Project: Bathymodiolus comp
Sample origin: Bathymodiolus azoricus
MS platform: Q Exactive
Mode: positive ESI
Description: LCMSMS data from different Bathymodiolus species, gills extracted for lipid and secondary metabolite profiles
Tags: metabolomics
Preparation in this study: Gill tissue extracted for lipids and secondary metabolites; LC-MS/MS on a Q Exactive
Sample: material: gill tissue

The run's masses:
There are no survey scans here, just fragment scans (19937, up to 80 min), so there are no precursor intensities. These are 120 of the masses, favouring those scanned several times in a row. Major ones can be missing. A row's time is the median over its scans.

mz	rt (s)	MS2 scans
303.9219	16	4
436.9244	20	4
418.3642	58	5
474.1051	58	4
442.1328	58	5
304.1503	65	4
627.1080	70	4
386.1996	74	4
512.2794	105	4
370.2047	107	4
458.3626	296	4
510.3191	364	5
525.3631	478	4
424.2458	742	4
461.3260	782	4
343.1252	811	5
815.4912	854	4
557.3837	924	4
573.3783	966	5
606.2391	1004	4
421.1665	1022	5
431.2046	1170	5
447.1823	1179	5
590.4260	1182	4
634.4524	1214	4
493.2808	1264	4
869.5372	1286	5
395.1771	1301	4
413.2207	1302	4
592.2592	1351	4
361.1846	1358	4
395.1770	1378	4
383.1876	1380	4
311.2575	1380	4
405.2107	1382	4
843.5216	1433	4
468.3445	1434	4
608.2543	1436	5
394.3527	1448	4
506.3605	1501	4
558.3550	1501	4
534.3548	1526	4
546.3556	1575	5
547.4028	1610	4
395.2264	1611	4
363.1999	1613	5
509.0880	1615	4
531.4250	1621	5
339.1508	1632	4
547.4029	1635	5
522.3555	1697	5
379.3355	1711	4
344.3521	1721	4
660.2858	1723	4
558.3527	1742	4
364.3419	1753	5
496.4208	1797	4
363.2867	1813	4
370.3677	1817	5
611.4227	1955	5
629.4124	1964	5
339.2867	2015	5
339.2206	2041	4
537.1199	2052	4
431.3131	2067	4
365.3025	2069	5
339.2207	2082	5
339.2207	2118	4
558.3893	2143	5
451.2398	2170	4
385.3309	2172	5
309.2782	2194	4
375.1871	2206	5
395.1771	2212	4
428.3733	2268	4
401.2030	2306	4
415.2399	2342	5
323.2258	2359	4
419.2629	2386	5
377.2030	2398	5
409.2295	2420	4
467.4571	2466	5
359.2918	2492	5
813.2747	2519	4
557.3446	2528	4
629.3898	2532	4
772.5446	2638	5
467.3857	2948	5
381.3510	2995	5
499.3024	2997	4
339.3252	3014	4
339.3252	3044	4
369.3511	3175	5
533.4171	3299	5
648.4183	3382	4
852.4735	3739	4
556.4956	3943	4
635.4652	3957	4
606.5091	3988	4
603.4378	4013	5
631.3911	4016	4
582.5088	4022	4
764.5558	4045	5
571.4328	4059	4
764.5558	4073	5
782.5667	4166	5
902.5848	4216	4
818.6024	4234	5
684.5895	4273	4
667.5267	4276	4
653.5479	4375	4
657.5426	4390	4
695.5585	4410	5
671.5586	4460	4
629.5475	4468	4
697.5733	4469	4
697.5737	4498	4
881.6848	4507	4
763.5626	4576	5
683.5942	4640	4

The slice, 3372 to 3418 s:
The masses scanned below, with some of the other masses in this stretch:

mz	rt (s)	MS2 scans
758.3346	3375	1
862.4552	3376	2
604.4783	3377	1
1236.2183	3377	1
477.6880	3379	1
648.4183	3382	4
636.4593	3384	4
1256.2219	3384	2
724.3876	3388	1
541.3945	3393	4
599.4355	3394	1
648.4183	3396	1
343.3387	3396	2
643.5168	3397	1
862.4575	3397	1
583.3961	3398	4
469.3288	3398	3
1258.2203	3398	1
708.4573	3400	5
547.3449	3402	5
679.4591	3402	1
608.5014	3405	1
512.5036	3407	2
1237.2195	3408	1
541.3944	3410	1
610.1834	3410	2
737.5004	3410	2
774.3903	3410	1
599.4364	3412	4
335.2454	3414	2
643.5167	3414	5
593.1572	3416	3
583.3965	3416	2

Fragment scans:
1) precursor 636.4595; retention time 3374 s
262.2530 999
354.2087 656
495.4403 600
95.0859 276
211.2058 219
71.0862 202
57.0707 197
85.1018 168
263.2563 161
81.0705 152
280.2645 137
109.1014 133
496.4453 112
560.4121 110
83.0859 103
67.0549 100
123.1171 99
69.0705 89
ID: Fragments are those of a phosphatidylethanolamine. Mass fits PE 28:0, C33H66NO8P, as [M+H]+.
Fragment ions: 57.0707 C4H9+; 67.0549 C5H7+; 69.0705 C5H9+; 71.0862 C5H11+; 81.0705 C6H9+; 83.0859 C6H11+; 85.1018 C6H13+; 95.0859 C7H11+; 109.1014 C8H13+; 123.1171 C9H15+; 211.2058 C14H27O+; 262.2530 C18H32N+; 280.2645 C18H34NO+; 495.4403 C31H59O4+

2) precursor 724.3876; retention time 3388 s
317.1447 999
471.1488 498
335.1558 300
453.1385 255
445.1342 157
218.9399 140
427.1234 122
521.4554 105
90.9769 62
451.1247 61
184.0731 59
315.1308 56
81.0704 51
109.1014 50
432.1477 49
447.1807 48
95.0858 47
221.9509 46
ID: Small ions: 109.1014 C8H13+, 81.0704 C6H9+.

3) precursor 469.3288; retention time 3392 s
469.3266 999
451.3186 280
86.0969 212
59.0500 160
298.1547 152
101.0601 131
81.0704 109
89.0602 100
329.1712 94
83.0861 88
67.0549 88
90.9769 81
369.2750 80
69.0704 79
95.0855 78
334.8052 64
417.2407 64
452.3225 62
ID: Neutral losses: H2O to 451.3186. Small ions: 101.0601 C5H9O2+, 95.0855 C7H11+, 89.0602 C4H9O2+, 86.0969 C5H12N+, 83.0861 C6H11+, 81.0704 C6H9+, 69.0704 C5H9+, 67.0549 C5H7+. Often a marker: 89.0602 (polyethylene glycol unit); isomers are possible.

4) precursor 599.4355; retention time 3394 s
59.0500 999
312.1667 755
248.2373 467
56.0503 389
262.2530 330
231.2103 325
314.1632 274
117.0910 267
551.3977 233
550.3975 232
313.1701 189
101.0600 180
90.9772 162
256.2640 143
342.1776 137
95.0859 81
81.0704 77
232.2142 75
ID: Likely formula C30H62O11 ([M+H]+, ion C30H63O11+). Some main peaks are unassigned, so the spectrum may be mixed.

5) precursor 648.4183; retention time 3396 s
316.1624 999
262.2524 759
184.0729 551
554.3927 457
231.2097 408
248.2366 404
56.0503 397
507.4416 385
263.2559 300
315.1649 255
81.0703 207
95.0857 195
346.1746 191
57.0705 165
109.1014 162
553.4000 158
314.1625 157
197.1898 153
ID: Small ions: 109.1014 C8H13+, 95.0857 C7H11+, 81.0703 C6H9+, 57.0705 C4H9+, 56.0503 C3H6N+.

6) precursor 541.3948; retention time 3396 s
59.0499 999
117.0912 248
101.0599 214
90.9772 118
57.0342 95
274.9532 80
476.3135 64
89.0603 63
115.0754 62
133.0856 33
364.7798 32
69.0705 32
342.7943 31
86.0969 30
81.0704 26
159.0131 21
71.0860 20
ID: Likely PPG (9), CC(O)COC(C)COC(C)COC(C)COC(C)COC(C)COC(C)COC(C)COC(C)CO (C27H56O10, [M+H]+). (p = 0.71). Class: Organooxygen compounds.
Structure candidates for C27H56O10 [M+H]+, most likely first: PPG (9), CC(O)COC(C)COC(C)COC(C)COC(C)COC(C)COC(C)COC(C)COC(C)CO 0.71; other 0.29
Fragment ions: 57.0342 C3H5O+; 59.0499 C3H7O+; 89.0603 C4H9O2+; 101.0599 C5H9O2+; 115.0754 C6H11O2+; 117.0912 C6H13O2+

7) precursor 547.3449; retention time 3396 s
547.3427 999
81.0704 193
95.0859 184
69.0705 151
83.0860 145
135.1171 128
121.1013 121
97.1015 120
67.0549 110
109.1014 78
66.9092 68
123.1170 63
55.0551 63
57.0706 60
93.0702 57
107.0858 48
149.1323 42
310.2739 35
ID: Small ions: 135.1171 C10H15+, 123.1170 C9H15+, 121.1013 C9H13+, 109.1014 C8H13+, 107.0858 C8H11+, 97.1015 C7H13+, 95.0859 C7H11+, 93.0702 C7H9+, 83.0860 C6H11+, 81.0704 C6H9+, 69.0705 C5H9+, 67.0549 C5H7+, 57.0706 C4H9+.

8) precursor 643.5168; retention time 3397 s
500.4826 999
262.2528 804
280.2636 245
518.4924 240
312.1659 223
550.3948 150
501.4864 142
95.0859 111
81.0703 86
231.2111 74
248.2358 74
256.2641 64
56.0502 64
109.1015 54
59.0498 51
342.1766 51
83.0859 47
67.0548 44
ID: [M+H]+ of C36H71N2O5P; a weak lead is CCCCCCCCCC=CCCC=CC(O)C(COP(=O)(O)CCN)NC(=O)CCCCCCCCCCCCCCC or something close to it. (p = 0.52). Class: Sphingolipids.
Structure candidates for C36H71N2O5P [M+H]+, most likely first: CCCCCCCCCC=CCCC=CC(O)C(COP(=O)(O)CCN)NC(=O)CCCCCCCCCCCCCCC 0.28; other 0.72
Fragment ions: 56.0502 C3H6N+; 59.0498 C3H7O+; 67.0548 C5H7+; 81.0703 C6H9+; 83.0859 C6H11+; 95.0859 C7H11+; 109.1015 C8H13+; 231.2111 C17H27+; 256.2641 C16H34NO+; 262.2528 C18H32N+; 280.2636 C18H34NO+; 500.4826 C34H62NO+

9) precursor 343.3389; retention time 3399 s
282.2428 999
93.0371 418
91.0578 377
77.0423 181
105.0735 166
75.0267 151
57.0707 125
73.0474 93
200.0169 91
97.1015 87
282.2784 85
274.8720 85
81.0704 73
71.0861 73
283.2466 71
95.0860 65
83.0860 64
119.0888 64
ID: Small ions: 97.1015 C7H13+, 95.0860 C7H11+, 83.0860 C6H11+, 81.0704 C6H9+, 71.0861 C5H11+.

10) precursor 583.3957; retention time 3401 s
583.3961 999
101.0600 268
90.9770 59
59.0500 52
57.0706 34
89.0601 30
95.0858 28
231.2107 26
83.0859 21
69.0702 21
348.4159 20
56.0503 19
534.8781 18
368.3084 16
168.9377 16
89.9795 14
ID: Small ions: 101.0600 C5H9O2+, 95.0858 C7H11+, 89.0601 C4H9O2+, 83.0859 C6H11+, 69.0702 C5H9+, 57.0706 C4H9+. Formula candidates: C29H60O9P+, score 0.24.

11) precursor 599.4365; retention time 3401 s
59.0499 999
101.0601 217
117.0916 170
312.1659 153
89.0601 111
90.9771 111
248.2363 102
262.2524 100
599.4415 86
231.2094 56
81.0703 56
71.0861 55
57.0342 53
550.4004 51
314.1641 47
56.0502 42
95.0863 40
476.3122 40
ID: [M+H]+ of C30H62O11; a weak lead is CC(O)COC(C)COC(C)COC(C)COC(C)COCC(C)OCC(C)OCC(C)OCC(C)OCC(C)O or something close to it. (p = 0.52). Class: Organooxygen compounds.
Fragment ions: 57.0342 C3H5O+; 59.0499 C3H7O+; 71.0861 C5H11+; 81.0703 C6H9+; 89.0601 C4H9O2+; 95.0863 C7H11+; 101.0601 C5H9O2+; 117.0916 C6H13O2+; 599.4415 precursor

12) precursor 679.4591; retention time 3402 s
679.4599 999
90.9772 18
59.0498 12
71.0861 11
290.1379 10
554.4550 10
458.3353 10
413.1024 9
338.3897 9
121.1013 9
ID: Tentative composition C33H68NaO12+. This ion alone may not settle the call. (p = 0.79).
Fragment ions: 59.0498 C3H7O+; 71.0861 C5H11+; 121.1013 C9H13+; 679.4599 precursor

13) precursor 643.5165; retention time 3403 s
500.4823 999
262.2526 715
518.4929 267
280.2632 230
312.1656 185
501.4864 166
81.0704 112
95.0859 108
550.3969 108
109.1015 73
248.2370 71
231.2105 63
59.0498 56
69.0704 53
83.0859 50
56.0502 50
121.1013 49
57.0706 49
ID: [M+H]+ of C36H71N2O5P; a weak lead is CCCCCCCCCC=CCCC=CC(O)C(COP(=O)(O)CCN)NC(=O)CCCCCCCCCCCCCCC or something close to it. (p = 0.52). Class: Sphingolipids.
Structure candidates for C36H71N2O5P [M+H]+, most likely first: CCCCCCCCCC=CCCC=CC(O)C(COP(=O)(O)CCN)NC(=O)CCCCCCCCCCCCCCC 0.28; other 0.72
Fragment ions: 56.0502 C3H6N+; 57.0706 C4H9+; 59.0498 C3H7O+; 69.0704 C5H9+; 81.0704 C6H9+; 83.0859 C6H11+; 95.0859 C7H11+; 109.1015 C8H13+; 121.1013 C9H13+; 231.2105 C17H27+; 248.2370 C17H30N+; 280.2632 C18H34NO+; 500.4823 C34H62NO+; 518.4929 C34H64NO2+

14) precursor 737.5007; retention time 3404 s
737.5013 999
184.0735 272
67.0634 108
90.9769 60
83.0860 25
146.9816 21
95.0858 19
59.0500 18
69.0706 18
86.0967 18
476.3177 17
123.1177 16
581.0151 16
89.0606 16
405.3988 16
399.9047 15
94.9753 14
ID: Small ions: 123.1177 C9H15+, 95.0858 C7H11+, 86.0967 C5H12N+, 83.0860 C6H11+, 69.0706 C5H9+.

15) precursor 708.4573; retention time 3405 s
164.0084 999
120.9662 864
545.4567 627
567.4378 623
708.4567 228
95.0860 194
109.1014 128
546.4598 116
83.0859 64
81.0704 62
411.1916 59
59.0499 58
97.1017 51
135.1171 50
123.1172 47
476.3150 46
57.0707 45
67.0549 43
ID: Likely formula C37H68NO8P ([M+Na]+, ion C37H68NNaO8P+). (p = 0.94). Class: Glycerophospholipids.
Fragment ions: 57.0707 C4H9+; 59.0499 C3H7O+; 67.0549 C5H7+; 81.0704 C6H9+; 83.0859 C6H11+; 95.0860 C7H11+; 97.1017 C7H13+; 109.1014 C8H13+; 123.1172 C9H15+; 135.1171 C10H15+; 164.0084 C2H8NNaO4P+; 411.1916 C19H33NaO6P+; 476.3150 C24H47NO6P+; 567.4378 C35H60NaO4+; 708.4567 precursor

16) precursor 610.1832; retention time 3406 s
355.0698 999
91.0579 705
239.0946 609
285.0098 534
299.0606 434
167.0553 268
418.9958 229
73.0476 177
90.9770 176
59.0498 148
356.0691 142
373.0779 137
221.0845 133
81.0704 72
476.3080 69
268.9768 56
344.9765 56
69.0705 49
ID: Reads as siloxane background ion. (p = 0.95)

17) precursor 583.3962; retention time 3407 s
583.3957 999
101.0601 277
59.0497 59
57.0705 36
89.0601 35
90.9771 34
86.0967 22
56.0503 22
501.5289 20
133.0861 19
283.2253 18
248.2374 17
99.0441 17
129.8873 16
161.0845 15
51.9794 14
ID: Small ions: 133.0861 C6H13O3+, 101.0601 C5H9O2+, 99.0441 C5H7O2+, 89.0601 C4H9O2+, 86.0967 C5H12N+, 59.0497 C3H7O+, 57.0705 C4H9+, 56.0503 C3H6N+. Formula candidates: C31H55N2O8+, score 0.09.

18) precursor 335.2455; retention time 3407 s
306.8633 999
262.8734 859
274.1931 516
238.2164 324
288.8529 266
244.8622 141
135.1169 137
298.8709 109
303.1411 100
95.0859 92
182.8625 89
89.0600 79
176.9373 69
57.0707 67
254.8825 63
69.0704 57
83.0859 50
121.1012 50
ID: Small ions: 135.1169 C10H15+, 95.0859 C7H11+, 89.0600 C4H9O2+, 83.0859 C6H11+, 69.0704 C5H9+.

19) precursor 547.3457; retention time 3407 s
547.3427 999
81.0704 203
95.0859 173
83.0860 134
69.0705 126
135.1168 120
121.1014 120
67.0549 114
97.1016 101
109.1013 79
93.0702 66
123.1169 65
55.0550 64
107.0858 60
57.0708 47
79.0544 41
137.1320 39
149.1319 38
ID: Small ions: 135.1168 C10H15+, 123.1169 C9H15+, 121.1014 C9H13+, 109.1013 C8H13+, 107.0858 C8H11+, 97.1016 C7H13+, 95.0859 C7H11+, 93.0702 C7H9+, 83.0860 C6H11+, 81.0704 C6H9+, 79.0544 C6H7+, 69.0705 C5H9+, 67.0549 C5H7+, 55.0550 C4H7+. Formula candidates: C28H51O10+, score 0.12.

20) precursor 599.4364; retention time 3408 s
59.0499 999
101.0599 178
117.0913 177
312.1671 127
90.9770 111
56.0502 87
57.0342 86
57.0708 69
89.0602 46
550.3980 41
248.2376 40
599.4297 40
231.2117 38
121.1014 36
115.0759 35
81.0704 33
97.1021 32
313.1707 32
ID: [M+H]+ of C30H62O11; a weak lead is CC(O)COC(C)COC(C)COC(C)COC(C)COCC(C)OCC(C)OCC(C)OCC(C)OCC(C)O or something close to it. (p = 0.52). Class: Organooxygen compounds.
Fragment ions: 57.0342 C3H5O+; 57.0708 C4H9+; 59.0499 C3H7O+; 89.0602 C4H9O2+; 101.0599 C5H9O2+; 117.0913 C6H13O2+

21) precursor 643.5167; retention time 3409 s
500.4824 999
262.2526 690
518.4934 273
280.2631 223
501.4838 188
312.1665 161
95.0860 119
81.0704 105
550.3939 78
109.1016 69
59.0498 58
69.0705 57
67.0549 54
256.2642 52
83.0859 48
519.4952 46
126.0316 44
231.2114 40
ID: [M+H]+ of C36H71N2O5P; a weak lead is CCCCCCCCCC=CCCC=CC(O)C(COP(=O)(O)CCN)NC(=O)CCCCCCCCCCCCCCC or something close to it. (p = 0.52). Class: Sphingolipids.
Structure candidates for C36H71N2O5P [M+H]+, most likely first: CCCCCCCCCC=CCCC=CC(O)C(COP(=O)(O)CCN)NC(=O)CCCCCCCCCCCCCCC 0.28; other 0.72
Fragment ions: 59.0498 C3H7O+; 67.0549 C5H7+; 69.0705 C5H9+; 81.0704 C6H9+; 83.0859 C6H11+; 95.0860 C7H11+; 109.1016 C8H13+; 126.0316 C2H9NO3P+; 231.2114 C17H27+; 256.2642 C16H34NO+; 500.4824 C34H62NO+; 518.4934 C34H64NO2+

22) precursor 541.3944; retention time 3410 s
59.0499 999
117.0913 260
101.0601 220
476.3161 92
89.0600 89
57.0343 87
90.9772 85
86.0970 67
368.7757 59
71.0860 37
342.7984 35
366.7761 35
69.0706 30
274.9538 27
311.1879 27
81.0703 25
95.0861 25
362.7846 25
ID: Likely PPG (9), CC(O)COC(C)COC(C)COC(C)COC(C)COC(C)COC(C)COC(C)COC(C)CO (C27H56O10, [M+H]+). (p = 0.71). Class: Organooxygen compounds.
Structure candidates for C27H56O10 [M+H]+, most likely first: PPG (9), CC(O)COC(C)COC(C)COC(C)COC(C)COC(C)COC(C)COC(C)COC(C)CO 0.71; other 0.29
Fragment ions: 57.0343 C3H5O+; 59.0499 C3H7O+; 89.0600 C4H9O2+; 101.0601 C5H9O2+; 117.0913 C6H13O2+

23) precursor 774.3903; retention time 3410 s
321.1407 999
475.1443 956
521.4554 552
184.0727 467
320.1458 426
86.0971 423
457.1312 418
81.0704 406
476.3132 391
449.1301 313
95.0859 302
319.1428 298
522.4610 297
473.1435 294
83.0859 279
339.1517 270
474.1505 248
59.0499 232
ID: Small ions: 95.0859 C7H11+, 86.0971 C5H12N+, 83.0859 C6H11+, 81.0704 C6H9+, 59.0499 C3H7O+.

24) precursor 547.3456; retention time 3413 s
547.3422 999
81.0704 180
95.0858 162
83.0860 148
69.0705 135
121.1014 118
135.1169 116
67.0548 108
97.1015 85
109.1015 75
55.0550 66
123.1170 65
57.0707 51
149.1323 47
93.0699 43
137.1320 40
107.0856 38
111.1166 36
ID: Small ions: 149.1323 C11H17+, 135.1169 C10H15+, 123.1170 C9H15+, 121.1014 C9H13+, 111.1166 C8H15+, 109.1015 C8H13+, 107.0856 C8H11+, 97.1015 C7H13+, 95.0858 C7H11+, 93.0699 C7H9+, 83.0860 C6H11+, 81.0704 C6H9+, 69.0705 C5H9+, 67.0548 C5H7+, 55.0550 C4H7+. Formula candidates: C28H51O10+, score 0.13.

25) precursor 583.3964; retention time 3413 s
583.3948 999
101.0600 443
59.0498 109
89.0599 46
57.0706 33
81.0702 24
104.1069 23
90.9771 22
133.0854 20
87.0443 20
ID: Small ions: 104.1069 C5H14NO+, 101.0600 C5H9O2+, 89.0599 C4H9O2+, 81.0702 C6H9+, 59.0498 C3H7O+, 57.0706 C4H9+.

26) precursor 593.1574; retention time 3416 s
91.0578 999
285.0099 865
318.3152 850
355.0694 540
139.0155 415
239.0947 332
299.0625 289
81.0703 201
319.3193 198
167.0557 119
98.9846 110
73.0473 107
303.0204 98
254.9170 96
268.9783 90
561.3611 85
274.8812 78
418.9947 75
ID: Reads as siloxane background ion. (p = 0.95)

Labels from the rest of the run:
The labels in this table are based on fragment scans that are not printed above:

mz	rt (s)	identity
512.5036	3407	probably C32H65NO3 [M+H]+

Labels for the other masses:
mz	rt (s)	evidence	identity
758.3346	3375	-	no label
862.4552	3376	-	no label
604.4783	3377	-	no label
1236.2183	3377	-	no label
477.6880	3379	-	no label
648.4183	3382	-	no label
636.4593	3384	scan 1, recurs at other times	PE 28:0, C33H66NO8P [M+H]+ (perhaps background, or a peak's tail)
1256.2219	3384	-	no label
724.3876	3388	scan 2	no label
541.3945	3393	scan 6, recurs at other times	likely PPG (9), C27H56O10 [M+H]+, usually a lab contaminant (perhaps background, or a peak's tail)
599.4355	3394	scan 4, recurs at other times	probably C30H62O11 [M+H]+ (the spectrum may be mixed) (perhaps background, or a peak's tail)
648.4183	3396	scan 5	no label
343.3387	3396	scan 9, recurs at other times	no label (perhaps background, or a peak's tail)
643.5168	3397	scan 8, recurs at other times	tentatively CCCCCCCCCC=CCCC=CC(O)C(COP(=O)(O)CCN)NC(=O)CCCCCCCCCCCCCCC or an isomer, C36H71N2O5P [M+H]+ (perhaps background, or a peak's tail)
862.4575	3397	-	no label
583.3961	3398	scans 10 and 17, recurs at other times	no label (perhaps background, or a peak's tail)
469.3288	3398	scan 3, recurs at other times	no label (perhaps background, or a peak's tail)
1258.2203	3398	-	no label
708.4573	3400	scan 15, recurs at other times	probably C37H68NO8P [M+Na]+ (perhaps background, or a peak's tail)
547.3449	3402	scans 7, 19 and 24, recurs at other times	no label (perhaps background, or a peak's tail)
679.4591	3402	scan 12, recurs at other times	tentatively C33H68NaO12+ (perhaps background, or a peak's tail)
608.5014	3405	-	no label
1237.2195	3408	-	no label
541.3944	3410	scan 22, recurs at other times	likely PPG (9), C27H56O10 [M+H]+, usually a lab contaminant (perhaps background, or a peak's tail)
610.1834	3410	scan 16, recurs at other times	probably a siloxane background ion (perhaps background, or a peak's tail)
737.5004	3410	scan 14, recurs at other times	no label (perhaps background, or a peak's tail)
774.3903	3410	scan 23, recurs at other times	no label (perhaps background, or a peak's tail)
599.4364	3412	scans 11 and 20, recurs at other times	tentatively CC(O)COC(C)COC(C)COC(C)COC(C)COCC(C)OCC(C)OCC(C)OCC(C)OCC(C)O or an isomer, C30H62O11 [M+H]+, usually a lab contaminant (perhaps background, or a peak's tail)
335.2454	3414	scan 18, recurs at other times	no label (perhaps background, or a peak's tail)
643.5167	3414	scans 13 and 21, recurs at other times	tentatively CCCCCCCCCC=CCCC=CC(O)C(COP(=O)(O)CCN)NC(=O)CCCCCCCCCCCCCCC or an isomer, C36H71N2O5P [M+H]+ (perhaps background, or a peak's tail)
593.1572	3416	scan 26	probably a siloxane background ion
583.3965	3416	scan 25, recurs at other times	no label (perhaps background, or a peak's tail)